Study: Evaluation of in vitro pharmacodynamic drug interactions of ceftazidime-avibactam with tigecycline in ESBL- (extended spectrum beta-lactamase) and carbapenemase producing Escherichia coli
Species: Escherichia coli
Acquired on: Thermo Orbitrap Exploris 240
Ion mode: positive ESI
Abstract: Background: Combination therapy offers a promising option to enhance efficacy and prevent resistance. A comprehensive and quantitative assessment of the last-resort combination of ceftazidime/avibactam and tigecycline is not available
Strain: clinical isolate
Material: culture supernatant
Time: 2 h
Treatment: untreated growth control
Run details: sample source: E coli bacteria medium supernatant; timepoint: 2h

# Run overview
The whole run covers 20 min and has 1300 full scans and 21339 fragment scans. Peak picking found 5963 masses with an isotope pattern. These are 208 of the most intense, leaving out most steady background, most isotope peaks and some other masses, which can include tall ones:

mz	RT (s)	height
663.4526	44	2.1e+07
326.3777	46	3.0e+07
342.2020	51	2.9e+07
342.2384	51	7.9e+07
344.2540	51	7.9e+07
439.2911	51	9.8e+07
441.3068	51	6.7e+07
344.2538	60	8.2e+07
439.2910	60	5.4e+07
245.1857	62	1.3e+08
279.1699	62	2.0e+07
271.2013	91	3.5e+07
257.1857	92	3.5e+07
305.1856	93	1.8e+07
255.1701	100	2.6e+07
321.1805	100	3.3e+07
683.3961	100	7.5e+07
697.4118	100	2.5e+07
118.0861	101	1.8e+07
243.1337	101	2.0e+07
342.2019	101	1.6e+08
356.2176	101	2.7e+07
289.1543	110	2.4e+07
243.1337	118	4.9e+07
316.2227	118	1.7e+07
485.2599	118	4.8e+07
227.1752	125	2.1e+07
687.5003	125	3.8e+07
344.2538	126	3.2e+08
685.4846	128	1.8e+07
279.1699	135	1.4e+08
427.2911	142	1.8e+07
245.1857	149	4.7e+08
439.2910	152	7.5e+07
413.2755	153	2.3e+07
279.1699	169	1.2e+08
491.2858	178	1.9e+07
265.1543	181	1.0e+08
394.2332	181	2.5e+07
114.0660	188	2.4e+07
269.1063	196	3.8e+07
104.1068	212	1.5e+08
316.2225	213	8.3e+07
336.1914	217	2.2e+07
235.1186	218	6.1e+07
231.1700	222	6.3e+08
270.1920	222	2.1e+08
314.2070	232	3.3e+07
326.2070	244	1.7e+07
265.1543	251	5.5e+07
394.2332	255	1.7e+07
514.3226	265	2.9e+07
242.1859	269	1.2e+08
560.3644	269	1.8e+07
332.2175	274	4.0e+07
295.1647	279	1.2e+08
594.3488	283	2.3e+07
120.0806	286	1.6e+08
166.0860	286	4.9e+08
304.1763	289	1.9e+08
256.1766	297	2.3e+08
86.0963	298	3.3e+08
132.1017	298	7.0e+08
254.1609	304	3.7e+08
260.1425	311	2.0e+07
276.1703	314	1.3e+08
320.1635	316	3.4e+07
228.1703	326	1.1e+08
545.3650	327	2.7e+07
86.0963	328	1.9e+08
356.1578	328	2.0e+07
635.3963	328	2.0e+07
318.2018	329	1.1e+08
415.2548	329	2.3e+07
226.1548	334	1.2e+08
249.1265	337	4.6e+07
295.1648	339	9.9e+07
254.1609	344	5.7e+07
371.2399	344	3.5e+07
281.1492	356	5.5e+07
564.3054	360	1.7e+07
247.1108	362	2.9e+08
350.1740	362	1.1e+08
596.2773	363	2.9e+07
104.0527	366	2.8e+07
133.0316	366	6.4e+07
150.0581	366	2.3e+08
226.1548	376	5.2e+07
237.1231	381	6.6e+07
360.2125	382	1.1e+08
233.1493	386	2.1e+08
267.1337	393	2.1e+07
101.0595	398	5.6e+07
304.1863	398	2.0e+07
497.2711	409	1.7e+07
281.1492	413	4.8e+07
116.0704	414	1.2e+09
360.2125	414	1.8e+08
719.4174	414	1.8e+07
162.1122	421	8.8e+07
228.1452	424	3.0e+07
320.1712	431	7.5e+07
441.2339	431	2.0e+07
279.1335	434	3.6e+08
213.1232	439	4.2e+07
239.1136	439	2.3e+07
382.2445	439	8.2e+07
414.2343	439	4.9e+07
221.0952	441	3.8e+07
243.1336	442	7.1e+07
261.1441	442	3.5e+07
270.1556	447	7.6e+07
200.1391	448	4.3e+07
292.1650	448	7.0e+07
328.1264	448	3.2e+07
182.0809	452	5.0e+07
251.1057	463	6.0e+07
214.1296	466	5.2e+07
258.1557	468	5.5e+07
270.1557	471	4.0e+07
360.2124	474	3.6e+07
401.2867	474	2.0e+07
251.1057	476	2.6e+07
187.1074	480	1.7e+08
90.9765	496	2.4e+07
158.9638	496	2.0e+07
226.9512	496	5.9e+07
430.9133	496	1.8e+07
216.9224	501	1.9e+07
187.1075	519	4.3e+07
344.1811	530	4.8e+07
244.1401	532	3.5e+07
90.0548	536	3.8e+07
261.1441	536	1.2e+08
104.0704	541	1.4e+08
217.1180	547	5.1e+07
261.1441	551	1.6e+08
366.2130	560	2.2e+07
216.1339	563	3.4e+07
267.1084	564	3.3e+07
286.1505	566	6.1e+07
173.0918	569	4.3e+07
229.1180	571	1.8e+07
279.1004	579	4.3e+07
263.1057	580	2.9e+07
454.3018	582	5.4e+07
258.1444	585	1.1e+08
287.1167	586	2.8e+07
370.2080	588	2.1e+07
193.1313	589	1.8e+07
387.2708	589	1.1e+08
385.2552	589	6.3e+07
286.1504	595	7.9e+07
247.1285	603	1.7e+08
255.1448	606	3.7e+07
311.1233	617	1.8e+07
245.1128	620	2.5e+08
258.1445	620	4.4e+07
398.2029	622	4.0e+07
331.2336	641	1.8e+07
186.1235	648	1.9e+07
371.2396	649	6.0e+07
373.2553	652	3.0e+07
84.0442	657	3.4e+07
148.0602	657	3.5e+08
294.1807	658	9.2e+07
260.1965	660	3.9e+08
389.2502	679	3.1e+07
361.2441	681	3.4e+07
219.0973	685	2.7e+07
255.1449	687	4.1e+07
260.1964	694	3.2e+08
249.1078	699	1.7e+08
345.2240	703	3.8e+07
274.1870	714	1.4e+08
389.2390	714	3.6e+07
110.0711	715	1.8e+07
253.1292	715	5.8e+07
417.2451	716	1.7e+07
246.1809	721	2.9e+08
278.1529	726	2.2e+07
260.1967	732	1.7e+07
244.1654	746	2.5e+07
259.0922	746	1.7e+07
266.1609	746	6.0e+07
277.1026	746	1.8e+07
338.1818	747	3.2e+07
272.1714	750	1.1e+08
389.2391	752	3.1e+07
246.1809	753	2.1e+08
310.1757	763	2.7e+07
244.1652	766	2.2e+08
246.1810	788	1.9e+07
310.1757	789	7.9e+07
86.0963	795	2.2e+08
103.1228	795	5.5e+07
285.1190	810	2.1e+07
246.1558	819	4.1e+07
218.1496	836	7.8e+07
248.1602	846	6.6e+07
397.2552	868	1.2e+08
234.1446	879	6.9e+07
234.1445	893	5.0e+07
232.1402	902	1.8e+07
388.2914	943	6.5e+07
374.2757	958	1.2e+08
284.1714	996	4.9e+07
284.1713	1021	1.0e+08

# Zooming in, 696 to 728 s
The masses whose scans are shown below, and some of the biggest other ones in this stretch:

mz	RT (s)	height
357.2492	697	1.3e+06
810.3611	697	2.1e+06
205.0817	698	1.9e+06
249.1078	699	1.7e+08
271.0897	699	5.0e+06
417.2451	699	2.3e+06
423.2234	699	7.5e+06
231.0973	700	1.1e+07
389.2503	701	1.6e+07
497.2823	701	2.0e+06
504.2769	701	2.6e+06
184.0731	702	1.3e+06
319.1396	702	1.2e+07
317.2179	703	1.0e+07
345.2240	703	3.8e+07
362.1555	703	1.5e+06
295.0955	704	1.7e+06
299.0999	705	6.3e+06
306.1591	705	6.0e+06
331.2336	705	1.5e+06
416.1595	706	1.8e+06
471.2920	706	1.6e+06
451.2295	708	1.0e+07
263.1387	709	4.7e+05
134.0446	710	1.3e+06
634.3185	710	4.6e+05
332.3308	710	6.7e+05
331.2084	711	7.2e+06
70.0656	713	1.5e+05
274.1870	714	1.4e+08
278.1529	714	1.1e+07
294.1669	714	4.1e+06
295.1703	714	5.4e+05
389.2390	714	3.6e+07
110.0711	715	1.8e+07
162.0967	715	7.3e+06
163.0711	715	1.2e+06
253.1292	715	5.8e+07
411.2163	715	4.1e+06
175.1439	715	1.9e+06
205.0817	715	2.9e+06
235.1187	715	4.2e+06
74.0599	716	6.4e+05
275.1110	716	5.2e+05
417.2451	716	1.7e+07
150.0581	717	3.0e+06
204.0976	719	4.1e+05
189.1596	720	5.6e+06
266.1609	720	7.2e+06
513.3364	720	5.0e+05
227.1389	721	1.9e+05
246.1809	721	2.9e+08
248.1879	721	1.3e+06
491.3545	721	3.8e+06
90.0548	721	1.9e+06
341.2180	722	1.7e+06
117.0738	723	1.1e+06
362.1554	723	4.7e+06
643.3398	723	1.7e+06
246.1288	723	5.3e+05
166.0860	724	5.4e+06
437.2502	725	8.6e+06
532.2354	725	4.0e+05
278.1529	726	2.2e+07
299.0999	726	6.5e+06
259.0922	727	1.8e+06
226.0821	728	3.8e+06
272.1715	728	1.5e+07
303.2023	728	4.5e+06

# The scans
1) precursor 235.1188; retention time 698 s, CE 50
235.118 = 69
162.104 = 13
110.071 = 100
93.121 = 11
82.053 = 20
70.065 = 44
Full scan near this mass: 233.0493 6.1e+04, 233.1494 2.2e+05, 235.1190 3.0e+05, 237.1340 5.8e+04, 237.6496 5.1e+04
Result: [M+H]+ of C11H14N4O2, probably Cyclo(his-pro), O=C1C(Cc2cnc[nH]2)N=C(O)C2CCCN12. Likely class: Carboxylic acids and derivatives.
Chance of each structure for C11H14N4O2 [M+H]+: Cyclo(his-pro), O=C1C(Cc2cnc[nH]2)N=C(O)C2CCCN12 (85%); none of these (15%)
Fragment ions: 235.118: precursor; 110.071: C5H8N3+ histidine immonium; 70.065: C4H8N+ pyrrolinium (proline/pyrrolidine immonium)

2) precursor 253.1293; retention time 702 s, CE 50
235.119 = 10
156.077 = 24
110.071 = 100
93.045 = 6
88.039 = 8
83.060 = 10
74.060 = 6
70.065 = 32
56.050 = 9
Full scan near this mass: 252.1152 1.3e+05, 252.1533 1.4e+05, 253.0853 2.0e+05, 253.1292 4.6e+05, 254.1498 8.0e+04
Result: [M+H]+ of C11H16N4O3; probably Pro-His, O=C(O)C(Cc1cnc[nH]1)NC(=O)C1CCCN1 or a near isomer. Likely class: Carboxylic acids and derivatives.
Fragment ions: 235.119: C11H15N4O2+ (loss of H2O); 156.077: C6H10N3O2+ (loss of C5H7NO); 110.071: C5H8N3+ (loss of C6H9NO3); 93.045: C5H5N2+ (loss of C6H12N2O3); 88.039: C3H6NO2+ (loss of C8H11N3O); 83.060: C4H7N2+ (loss of C7H10N2O3); 74.060: C3H8NO+ (loss of C8H9N3O2); 70.065: C4H8N+ (loss of C7H9N3O3); 56.050: C3H6N+ (loss of C8H11N3O3)

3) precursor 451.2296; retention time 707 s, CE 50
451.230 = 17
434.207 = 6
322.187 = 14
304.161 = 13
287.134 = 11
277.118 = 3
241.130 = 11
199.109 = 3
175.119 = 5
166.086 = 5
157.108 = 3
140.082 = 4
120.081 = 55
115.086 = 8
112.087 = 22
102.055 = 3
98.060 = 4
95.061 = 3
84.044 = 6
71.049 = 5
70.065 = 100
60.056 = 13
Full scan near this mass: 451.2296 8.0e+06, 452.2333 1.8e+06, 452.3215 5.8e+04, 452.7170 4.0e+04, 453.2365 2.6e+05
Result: [M+H]+ of C20H30N6O6; a weak lead is Arg-Phe-Glu, NC(N)=NCCCC(N)C(=O)NC(Cc1ccccc1)C(=O)NC(CCC(=O)O)C(=O)O or something close to it.
Fragment ions: 451.230: precursor; 322.187: C15H24N5O3+ (loss of C5H7NO3); 304.161: C11H22N5O5+ (loss of C9H9NO); 287.134: C11H19N4O5+ (loss of C9H12N2O); 241.130: C10H17N4O3+; 175.119: C6H15N4O2+; 166.086: C9H12NO2+; 140.082: C6H10N3O+; 120.081: C8H10N+; 115.086: C5H11N2O+; 112.087: C5H10N3+; 84.044: C4H6NO+; 71.049: C4H7O+; 70.065: C4H8N+

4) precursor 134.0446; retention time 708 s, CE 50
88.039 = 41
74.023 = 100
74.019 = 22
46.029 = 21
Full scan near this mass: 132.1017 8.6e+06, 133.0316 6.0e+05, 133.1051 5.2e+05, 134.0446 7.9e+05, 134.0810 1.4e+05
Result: [M+H]+ of C4H7NO4; a weak lead is Aspartic acid, NC(CC(=O)O)C(=O)O or something close to it. Likely class: Carboxylic acids and derivatives.
Chance of each structure for C4H7NO4 [M+H]+: Aspartic acid, NC(CC(=O)O)C(=O)O (49%); none of these (51%)
Fragment ions: 88.039: C3H6NO2+ (loss of CH2O2); 74.023: C2H4NO2+ (loss of C2H4O2); 46.029: CH4NO+ (loss of C3H4O3)

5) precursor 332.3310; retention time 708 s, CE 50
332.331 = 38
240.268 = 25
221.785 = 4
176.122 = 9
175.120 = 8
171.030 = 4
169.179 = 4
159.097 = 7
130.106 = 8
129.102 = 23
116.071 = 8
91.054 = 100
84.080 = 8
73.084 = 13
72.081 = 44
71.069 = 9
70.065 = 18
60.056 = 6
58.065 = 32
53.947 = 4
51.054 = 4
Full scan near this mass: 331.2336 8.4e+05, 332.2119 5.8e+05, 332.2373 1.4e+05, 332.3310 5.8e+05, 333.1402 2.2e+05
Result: Composition C23H42N+; not identified further. Likely class: Benzene and substituted derivatives. This scan alone may not settle the call. The spectrum may be mixed.
Fragment ions: 332.331: precursor; 240.268: C16H34N+ (loss of C7H8); 91.054: C7H7+; 84.080: C5H10N+; 72.081: C4H10N+; 70.065: C4H8N+; 58.065: C3H8N+

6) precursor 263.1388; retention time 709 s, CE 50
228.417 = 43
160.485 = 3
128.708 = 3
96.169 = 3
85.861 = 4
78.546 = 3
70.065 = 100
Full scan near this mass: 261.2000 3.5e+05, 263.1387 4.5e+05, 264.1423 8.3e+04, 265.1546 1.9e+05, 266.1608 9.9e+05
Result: Ion C14H19N2O3+, likely [M+H]+ of C14H18N2O3; structure open. This scan alone may not settle the call.
Fragment ions: 70.065: C4H8N+ (loss of C10H11NO3)

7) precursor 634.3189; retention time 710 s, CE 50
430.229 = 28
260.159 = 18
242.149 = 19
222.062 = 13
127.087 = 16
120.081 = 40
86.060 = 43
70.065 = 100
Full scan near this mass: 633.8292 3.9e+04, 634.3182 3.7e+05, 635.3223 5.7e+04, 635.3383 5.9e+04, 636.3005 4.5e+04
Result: Ion C29H44N7O9+, likely [M+H]+ of C29H43N7O9; structure open.
Fragment ions: 430.229: C18H32N5O7+; 260.159: C11H22N3O4+; 242.149: C11H20N3O3+; 222.062: C8H8N5O3+; 127.087: C6H11N2O+; 120.081: C8H10N+; 86.060: C4H8NO+; 70.065: C4H8N+

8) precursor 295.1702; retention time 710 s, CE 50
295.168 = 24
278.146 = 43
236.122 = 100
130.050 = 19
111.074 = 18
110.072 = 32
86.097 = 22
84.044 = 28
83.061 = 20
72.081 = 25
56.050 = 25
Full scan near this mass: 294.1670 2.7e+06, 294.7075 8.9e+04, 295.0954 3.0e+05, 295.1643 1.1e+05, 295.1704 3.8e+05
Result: Composition C12H20N7O2+; not identified further. What was isolated is the M+1 isotope of that ion. The spectrum may be mixed.

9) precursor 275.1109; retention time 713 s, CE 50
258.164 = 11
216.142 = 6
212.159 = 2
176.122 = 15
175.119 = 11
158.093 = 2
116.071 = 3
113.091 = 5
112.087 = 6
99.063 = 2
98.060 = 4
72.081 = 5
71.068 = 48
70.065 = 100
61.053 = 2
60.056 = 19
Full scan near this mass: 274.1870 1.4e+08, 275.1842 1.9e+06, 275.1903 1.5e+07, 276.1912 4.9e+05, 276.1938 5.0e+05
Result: Appears at about the same time as scan 2, and together they fit one molecule, C11H16N4O3, as [M+H]+ there and [M+Na]+ here. [M+Na]+ of C11H16N4O3; probably Pro-His, O=C(O)C(Cc1cnc[nH]1)NC(=O)C1CCCN1 or a near isomer. Likely class: Carboxylic acids and derivatives. Another ion of the same compound would help confirm this. The spectrum may be mixed.
Fragment ions: 112.087: C5H10N3+ (loss of C6H6NNaO3); 72.081: C4H10N+; 70.065: C4H8N+

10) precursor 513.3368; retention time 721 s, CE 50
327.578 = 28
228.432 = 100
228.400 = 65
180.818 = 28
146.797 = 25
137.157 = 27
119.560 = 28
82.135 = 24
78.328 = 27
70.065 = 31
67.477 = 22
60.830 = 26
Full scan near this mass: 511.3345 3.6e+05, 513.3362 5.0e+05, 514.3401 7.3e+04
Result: Composition C22H46N6NaO6+; not identified further. Another ion of the same compound would help confirm this. Much of the strong signal is not assigned to this ion.

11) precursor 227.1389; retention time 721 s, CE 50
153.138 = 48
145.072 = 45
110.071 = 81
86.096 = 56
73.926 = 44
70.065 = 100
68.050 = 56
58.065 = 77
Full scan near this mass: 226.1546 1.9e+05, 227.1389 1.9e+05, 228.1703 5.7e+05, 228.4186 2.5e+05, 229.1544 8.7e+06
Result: Best ion formula, uncertain: C11H19N2O3+. Likely class: Carboxylic acids and derivatives.
Fragment ions: 153.138: C9H17N2+ (loss of C2H2O3); 86.096: C5H12N+ (loss of C6H7NO3); 70.065: C4H8N+ (loss of C7H11NO3); 68.050: C4H6N+ (loss of C7H13NO3); 58.065: C3H8N+ (loss of C8H11NO3)

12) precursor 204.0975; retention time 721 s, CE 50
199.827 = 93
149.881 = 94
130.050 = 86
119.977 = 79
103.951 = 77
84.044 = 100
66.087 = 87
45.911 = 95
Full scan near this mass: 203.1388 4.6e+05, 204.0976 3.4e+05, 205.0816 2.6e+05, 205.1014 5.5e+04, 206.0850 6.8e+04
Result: Composition C7H14N3O4+; not identified further. This scan alone may not settle the call. Much of the strong signal is not assigned to this ion.

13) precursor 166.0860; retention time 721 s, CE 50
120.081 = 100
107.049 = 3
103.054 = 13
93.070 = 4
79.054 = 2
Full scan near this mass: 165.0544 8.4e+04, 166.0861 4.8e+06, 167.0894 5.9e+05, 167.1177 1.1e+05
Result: Putatively Phenylalanine (C9H11NO2, [M+H]+): NC(Cc1ccccc1)C(=O)O. Compound class: Organic acids and derivatives / Carboxylic acids and derivatives.
Fragment ions: 120.081: C8H10N+ (loss of CH2O2); 107.049: C7H7O+ (loss of C2H5NO); 103.054: C8H7+ (loss of CH5NO2); 93.070: C7H9+ (loss of C2H3NO2); 79.054: C6H7+ (loss of C3H5NO2)

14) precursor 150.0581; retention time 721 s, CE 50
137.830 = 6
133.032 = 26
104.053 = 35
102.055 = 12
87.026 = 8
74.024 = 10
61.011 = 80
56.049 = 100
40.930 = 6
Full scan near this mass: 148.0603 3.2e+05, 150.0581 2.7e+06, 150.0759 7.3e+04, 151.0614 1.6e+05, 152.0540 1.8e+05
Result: Putatively Methionine (C5H11NO2S, [M+H]+): CSCCC(N)C(=O)O. Class: Organic acids and derivatives > Carboxylic acids and derivatives.
Fragment ions: 133.032: C5H9O2S+ (loss of NH3); 104.053: C4H10NS+ (loss of CH2O2); 102.055: C4H8NO2+ (loss of CH4S); 87.026: C4H7S+ (loss of CH5NO2); 74.024: C2H4NO2+ (loss of C3H8S); 61.011: C2H5S+ (loss of C3H7NO2); 56.049: C3H6N+ (loss of C2H6O2S)

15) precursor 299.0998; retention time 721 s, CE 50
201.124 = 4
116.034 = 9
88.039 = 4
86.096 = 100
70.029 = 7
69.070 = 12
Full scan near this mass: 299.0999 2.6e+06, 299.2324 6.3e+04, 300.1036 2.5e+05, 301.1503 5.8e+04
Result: Ion C9H20N2O7P+, likely [M+H]+ of C9H19N2O7P; structure open. Likely class: Carboxylic acids and derivatives.
Chance of each structure for C9H19N2O7P [M+H]+: CCC(C)C(N)C(=O)NC(COP(=O)(O)O)C(=O)O (in silico) (19%); CC(C)CC(N)C(=O)NC(COP(=O)(O)O)C(=O)O (in silico) (4%); none of these (77%)
Fragment ions: 116.034: C4H6NO3+ (loss of C5H14NO4P); 88.039: C3H6NO2+; 86.096: C5H12N+; 70.029: C3H4NO+; 69.070: C5H9+

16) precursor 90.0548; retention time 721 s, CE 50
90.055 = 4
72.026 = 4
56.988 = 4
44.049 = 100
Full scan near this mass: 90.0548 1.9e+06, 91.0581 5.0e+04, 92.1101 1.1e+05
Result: Composition C3H8NO2+; not identified further.
Chance of each structure for C3H7NO2 [M+H]+: Alanine, CC(N)C(=O)O (7%); beta-Alanine, NCCC(=O)O (4%); Sarcosine, CNCC(=O)O (4%); none of these (85%)
Fragment ions: 90.055: precursor; 44.049: C2H6N+ (loss of CH2O2)

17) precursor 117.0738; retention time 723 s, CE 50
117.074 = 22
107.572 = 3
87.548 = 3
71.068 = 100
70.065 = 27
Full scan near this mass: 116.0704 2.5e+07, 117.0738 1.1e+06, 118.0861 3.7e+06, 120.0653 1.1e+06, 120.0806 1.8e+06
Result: Composition C5H10NO2+; not identified further. What was isolated is the M+1 isotope of that ion.

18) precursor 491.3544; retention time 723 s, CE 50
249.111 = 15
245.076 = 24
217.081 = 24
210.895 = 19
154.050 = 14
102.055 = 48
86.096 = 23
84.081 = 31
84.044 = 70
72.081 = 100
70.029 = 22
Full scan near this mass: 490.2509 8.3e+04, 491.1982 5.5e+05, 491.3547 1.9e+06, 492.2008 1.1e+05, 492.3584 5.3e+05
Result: Ion C22H47N6O6+, likely [2M+H]+ of C11H23N3O3; structure open. Another ion of the same compound would help confirm this.
Fragment ions: 249.111: C14H17O4+; 245.076: C9H13N2O6+; 217.081: C8H13N2O5+; 154.050: C7H8NO3+; 102.055: C4H8NO2+; 86.096: C5H12N+; 84.081: C5H10N+; 84.044: C4H6NO+; 72.081: C4H10N+; 70.029: C3H4NO+

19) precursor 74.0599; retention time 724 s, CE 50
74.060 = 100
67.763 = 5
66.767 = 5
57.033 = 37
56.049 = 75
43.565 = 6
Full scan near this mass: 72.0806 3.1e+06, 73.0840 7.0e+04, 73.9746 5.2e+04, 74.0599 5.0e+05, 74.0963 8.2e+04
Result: Ion C3H8NO+, likely [M+H]+ of C3H7NO; structure open.
Chance of each structure for C3H7NO [M+H]+: Aminoacetone, CC(=O)CN (39%); Propanamide, CCC(N)=O (9%); 2-aminoprop-2-en-1-ol, C=C(N)CO (3%); none of these (49%)
Fragment ions: 74.060: precursor; 57.033: C3H5O+ (loss of NH3); 56.049: C3H6N+ (loss of H2O)

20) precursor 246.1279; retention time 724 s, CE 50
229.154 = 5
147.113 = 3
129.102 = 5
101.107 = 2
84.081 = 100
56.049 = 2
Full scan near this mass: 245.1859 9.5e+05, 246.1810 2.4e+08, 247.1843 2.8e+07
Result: Fragments with one fitting formula: 84.081 C5H10N+. Possible markers: 84.081 (lysine or pipecolate immonium). Formula candidates: C18H16N+ 0.57. The spectrum may be mixed.

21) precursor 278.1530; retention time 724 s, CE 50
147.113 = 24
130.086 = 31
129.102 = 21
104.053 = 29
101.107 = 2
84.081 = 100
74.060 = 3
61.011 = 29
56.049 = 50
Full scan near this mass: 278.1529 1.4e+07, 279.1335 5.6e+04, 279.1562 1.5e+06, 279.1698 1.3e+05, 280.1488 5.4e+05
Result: [M+H]+ of C11H23N3O3S; a weak lead is methionyllysine, CSCCC(N)C(=O)NC(CCCCN)C(=O)O or something close to it. Likely class: Carboxylic acids and derivatives.
Fragment ions: 147.113: C6H15N2O2+ (loss of C5H9NOS); 130.086: C6H12NO2+ (loss of C5H12N2OS); 129.102: C6H13N2O+ (loss of C5H11NO2S); 104.053: C4H10NS+ (loss of C7H14N2O3); 84.081: C5H10N+ (loss of C6H14N2O3S); 61.011: C2H5S+; 56.049: C3H6N+

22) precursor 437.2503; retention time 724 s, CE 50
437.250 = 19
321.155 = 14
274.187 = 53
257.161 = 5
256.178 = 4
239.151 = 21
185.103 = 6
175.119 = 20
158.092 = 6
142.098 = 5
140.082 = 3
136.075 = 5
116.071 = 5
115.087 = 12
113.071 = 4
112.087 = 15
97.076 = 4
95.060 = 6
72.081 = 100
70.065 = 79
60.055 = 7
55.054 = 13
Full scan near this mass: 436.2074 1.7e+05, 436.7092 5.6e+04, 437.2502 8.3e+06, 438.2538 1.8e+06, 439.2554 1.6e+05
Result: [M+H]+ of C20H32N6O5; a weak lead is Val-Arg-Tyr, CC(C)C(N)C(=O)NC(CCCN=C(N)N)C(=O)NC(Cc1ccc(O)cc1)C(=O)O or something close to it. Likely class: Polypeptides.
Chance of each structure for C20H32N6O5 [M+H]+: Val-Arg-Tyr, CC(C)C(N)C(=O)NC(CCCN=C(N)N)C(=O)NC(Cc1ccc(O)cc1)C(=O)O (29%); none of these (71%)
Fragment ions: 437.250: precursor; 321.155: C15H21N4O4+ (loss of C5H12N2O); 274.187: C11H24N5O3+ (loss of C9H9NO2); 257.161: C11H21N4O3+ (loss of C9H12N2O2); 239.151: C11H19N4O2+ (loss of C9H14N2O3); 185.103: C7H13N4O2+; 175.119: C6H15N4O2+; 158.092: C6H12N3O2+; 142.098: C6H12N3O+; 136.075: C8H10NO+; 116.071: C5H10NO2+; 115.087: C5H11N2O+; 112.087: C5H10N3+; 97.076: C5H9N2+; 95.060: C5H7N2+; 72.081: C4H10N+; 70.065: C4H8N+; 55.054: C4H7+

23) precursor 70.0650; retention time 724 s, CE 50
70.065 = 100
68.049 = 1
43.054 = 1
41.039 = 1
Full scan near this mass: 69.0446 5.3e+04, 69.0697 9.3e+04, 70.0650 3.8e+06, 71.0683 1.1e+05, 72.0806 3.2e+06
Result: This mass peaks at the same time as that of scan 1, whose fragments include this mass, so it may be a piece formed before the scan. Going by this scan only: Composition C4H8N+; not identified further. May be an in-source fragment.
Fragment ions: 70.065: precursor; 43.054: C3H7+ (loss of HCN); 41.039: C3H5+ (loss of CH3N)

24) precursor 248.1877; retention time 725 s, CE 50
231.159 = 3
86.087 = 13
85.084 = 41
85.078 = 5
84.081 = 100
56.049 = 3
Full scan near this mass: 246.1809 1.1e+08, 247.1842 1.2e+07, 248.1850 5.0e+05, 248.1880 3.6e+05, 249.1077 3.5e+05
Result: Ion C11H24N3O3+, likely [M+H]+ of C11H23N3O3; structure open. What was isolated is the M+2 isotope of that ion.

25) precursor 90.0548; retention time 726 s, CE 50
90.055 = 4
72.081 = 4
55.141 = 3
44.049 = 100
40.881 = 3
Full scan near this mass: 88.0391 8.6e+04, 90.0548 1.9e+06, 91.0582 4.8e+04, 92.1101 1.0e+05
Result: [M+H]+ of C3H7NO2; best candidate, uncertain: Alanine, CC(N)C(=O)O. Likely class: Carboxylic acids and derivatives.
Chance of each structure for C3H7NO2 [M+H]+: Alanine, CC(N)C(=O)O (51%); Sarcosine, CNCC(=O)O (13%); none of these (36%)
Fragment ions: 90.055: precursor; 44.049: C2H6N+ (loss of CH2O2)

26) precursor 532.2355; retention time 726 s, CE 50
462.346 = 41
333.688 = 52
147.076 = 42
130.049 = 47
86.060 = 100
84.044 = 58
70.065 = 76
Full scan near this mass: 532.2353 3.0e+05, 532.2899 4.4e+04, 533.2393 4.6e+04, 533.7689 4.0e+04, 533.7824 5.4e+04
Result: Best ion formula, uncertain: C20H34N7O10+.
Chance of each structure for C20H33N7O10 [M+H]+: NC(=O)CCC(NC(=O)C(CCC(N)=O)NC(=O)C(CCC(N)=O)NC(=O)C(N)CCC(=O)O)C(=O)O (in silico) (11%); none of these (89%)
Fragment ions: 147.076: C5H11N2O3+; 86.060: C4H8NO+; 84.044: C4H6NO+; 70.065: C4H8N+

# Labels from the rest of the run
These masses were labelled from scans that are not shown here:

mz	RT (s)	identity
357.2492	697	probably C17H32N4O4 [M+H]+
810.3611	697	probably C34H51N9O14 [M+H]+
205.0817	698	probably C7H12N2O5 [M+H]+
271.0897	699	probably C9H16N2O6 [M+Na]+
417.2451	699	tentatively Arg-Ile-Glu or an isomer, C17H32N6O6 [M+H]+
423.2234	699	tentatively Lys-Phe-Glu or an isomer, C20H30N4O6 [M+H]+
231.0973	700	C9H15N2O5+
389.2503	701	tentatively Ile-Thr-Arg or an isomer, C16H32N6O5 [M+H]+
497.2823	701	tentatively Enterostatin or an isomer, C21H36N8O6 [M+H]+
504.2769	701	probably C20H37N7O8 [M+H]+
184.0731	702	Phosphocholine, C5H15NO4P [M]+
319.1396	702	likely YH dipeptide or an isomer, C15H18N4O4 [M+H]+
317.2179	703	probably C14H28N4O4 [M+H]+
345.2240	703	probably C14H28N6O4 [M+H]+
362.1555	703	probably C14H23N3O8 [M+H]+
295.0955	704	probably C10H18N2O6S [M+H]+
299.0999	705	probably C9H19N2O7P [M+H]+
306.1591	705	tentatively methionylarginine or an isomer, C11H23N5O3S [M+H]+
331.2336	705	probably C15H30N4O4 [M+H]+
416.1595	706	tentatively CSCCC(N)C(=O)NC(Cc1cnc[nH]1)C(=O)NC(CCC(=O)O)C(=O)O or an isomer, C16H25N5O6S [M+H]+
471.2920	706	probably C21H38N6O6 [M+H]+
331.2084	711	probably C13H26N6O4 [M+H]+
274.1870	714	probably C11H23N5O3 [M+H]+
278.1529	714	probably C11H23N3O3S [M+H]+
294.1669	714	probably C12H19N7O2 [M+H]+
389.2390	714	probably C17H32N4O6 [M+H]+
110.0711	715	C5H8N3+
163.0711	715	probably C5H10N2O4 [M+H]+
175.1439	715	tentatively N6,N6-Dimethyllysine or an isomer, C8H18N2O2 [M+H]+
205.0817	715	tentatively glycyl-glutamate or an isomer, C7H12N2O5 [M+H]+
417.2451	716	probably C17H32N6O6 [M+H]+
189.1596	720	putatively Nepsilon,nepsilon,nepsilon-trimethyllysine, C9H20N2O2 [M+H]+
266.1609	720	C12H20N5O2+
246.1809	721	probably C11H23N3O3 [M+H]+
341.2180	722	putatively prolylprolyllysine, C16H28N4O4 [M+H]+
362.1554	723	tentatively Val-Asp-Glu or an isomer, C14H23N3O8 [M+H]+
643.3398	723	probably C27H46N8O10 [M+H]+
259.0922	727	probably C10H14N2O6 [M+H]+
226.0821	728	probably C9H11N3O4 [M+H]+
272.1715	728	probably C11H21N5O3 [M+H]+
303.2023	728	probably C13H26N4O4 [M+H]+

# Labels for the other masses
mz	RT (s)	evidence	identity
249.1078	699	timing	probably [M+H]+ of the molecule that gives 271.0897 (C9H16N2O6)
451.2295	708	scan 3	tentatively Arg-Phe-Glu or an isomer, C20H30N6O6 [M+H]+
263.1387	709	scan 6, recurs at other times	probably C14H18N2O3 [M+H]+ (perhaps background, or a peak's tail)
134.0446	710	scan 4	tentatively Aspartic acid or an isomer, C4H7NO4 [M+H]+
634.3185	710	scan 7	probably C29H43N7O9 [M+H]+
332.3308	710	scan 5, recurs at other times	probably C23H42N+ (the spectrum may be mixed) (perhaps background, or a peak's tail)
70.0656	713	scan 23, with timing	C4H8N+, probably an in-source fragment of the molecule that gives 634.3185 (C29H43N7O9)
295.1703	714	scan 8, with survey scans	probably an isotope peak of 294.1669
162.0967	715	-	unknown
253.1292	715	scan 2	likely Pro-His or an isomer, C11H16N4O3 [M+H]+
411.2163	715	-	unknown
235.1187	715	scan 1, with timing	likely Cyclo(his-pro), C11H14N4O2 [M+H]+, though it may just be [M+H-H2O]+ of the molecule that gives 253.1292 (likely Pro-His or an isomer)
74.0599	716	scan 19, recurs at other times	probably C3H7NO [M+H]+ (perhaps background, or a peak's tail)
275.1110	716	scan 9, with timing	probably [M+Na]+ of the molecule that gives 253.1292 (likely Pro-His or an isomer)
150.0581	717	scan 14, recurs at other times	putatively Methionine, C5H11NO2S [M+H]+ (perhaps background, or a peak's tail)
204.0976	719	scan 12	probably C7H14N3O4+ (the spectrum may be mixed)
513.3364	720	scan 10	probably C22H46N6NaO6+ (the spectrum may be mixed)
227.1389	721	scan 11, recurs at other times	tentatively C11H19N2O3+ (perhaps background, or a peak's tail)
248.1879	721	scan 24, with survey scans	probably an isotope peak of 246.1809
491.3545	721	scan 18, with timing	probably [2M+H]+ of the molecule that gives 246.1809 (C11H23N3O3)
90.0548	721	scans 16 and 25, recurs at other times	tentatively Alanine, C3H7NO2 [M+H]+ (perhaps background, or a peak's tail)
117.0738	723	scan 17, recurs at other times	perhaps an isotope peak of C5H10NO2+ (perhaps background, or a peak's tail)
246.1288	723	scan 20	unknown
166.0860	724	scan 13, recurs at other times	putatively Phenylalanine, C9H11NO2 [M+H]+ (perhaps background, or a peak's tail)
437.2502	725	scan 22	tentatively Val-Arg-Tyr or an isomer, C20H32N6O5 [M+H]+
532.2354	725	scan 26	tentatively C20H34N7O10+
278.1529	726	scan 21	tentatively methionyllysine or an isomer, C11H23N3O3S [M+H]+
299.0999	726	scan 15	probably C9H19N2O7P [M+H]+

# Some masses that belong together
- At 699 s, 2 masses probably come from one molecule, C9H16N2O6: 271.0897 [M+Na]+ and 249.1078 [M+H]+.
- At 710 s, 2 masses probably come from one molecule, C29H43N7O9: 634.3185 [M+H]+ and 70.0656 fragment.
- At 715 s, 2 masses probably come from one molecule, likely Pro-His or an isomer (C11H16N4O3): 253.1292 [M+H]+ and 275.1110 [M+Na]+.
- At 721 s, 2 masses probably come from one molecule, C11H23N3O3: 246.1809 [M+H]+ and 491.3545 [2M+H]+.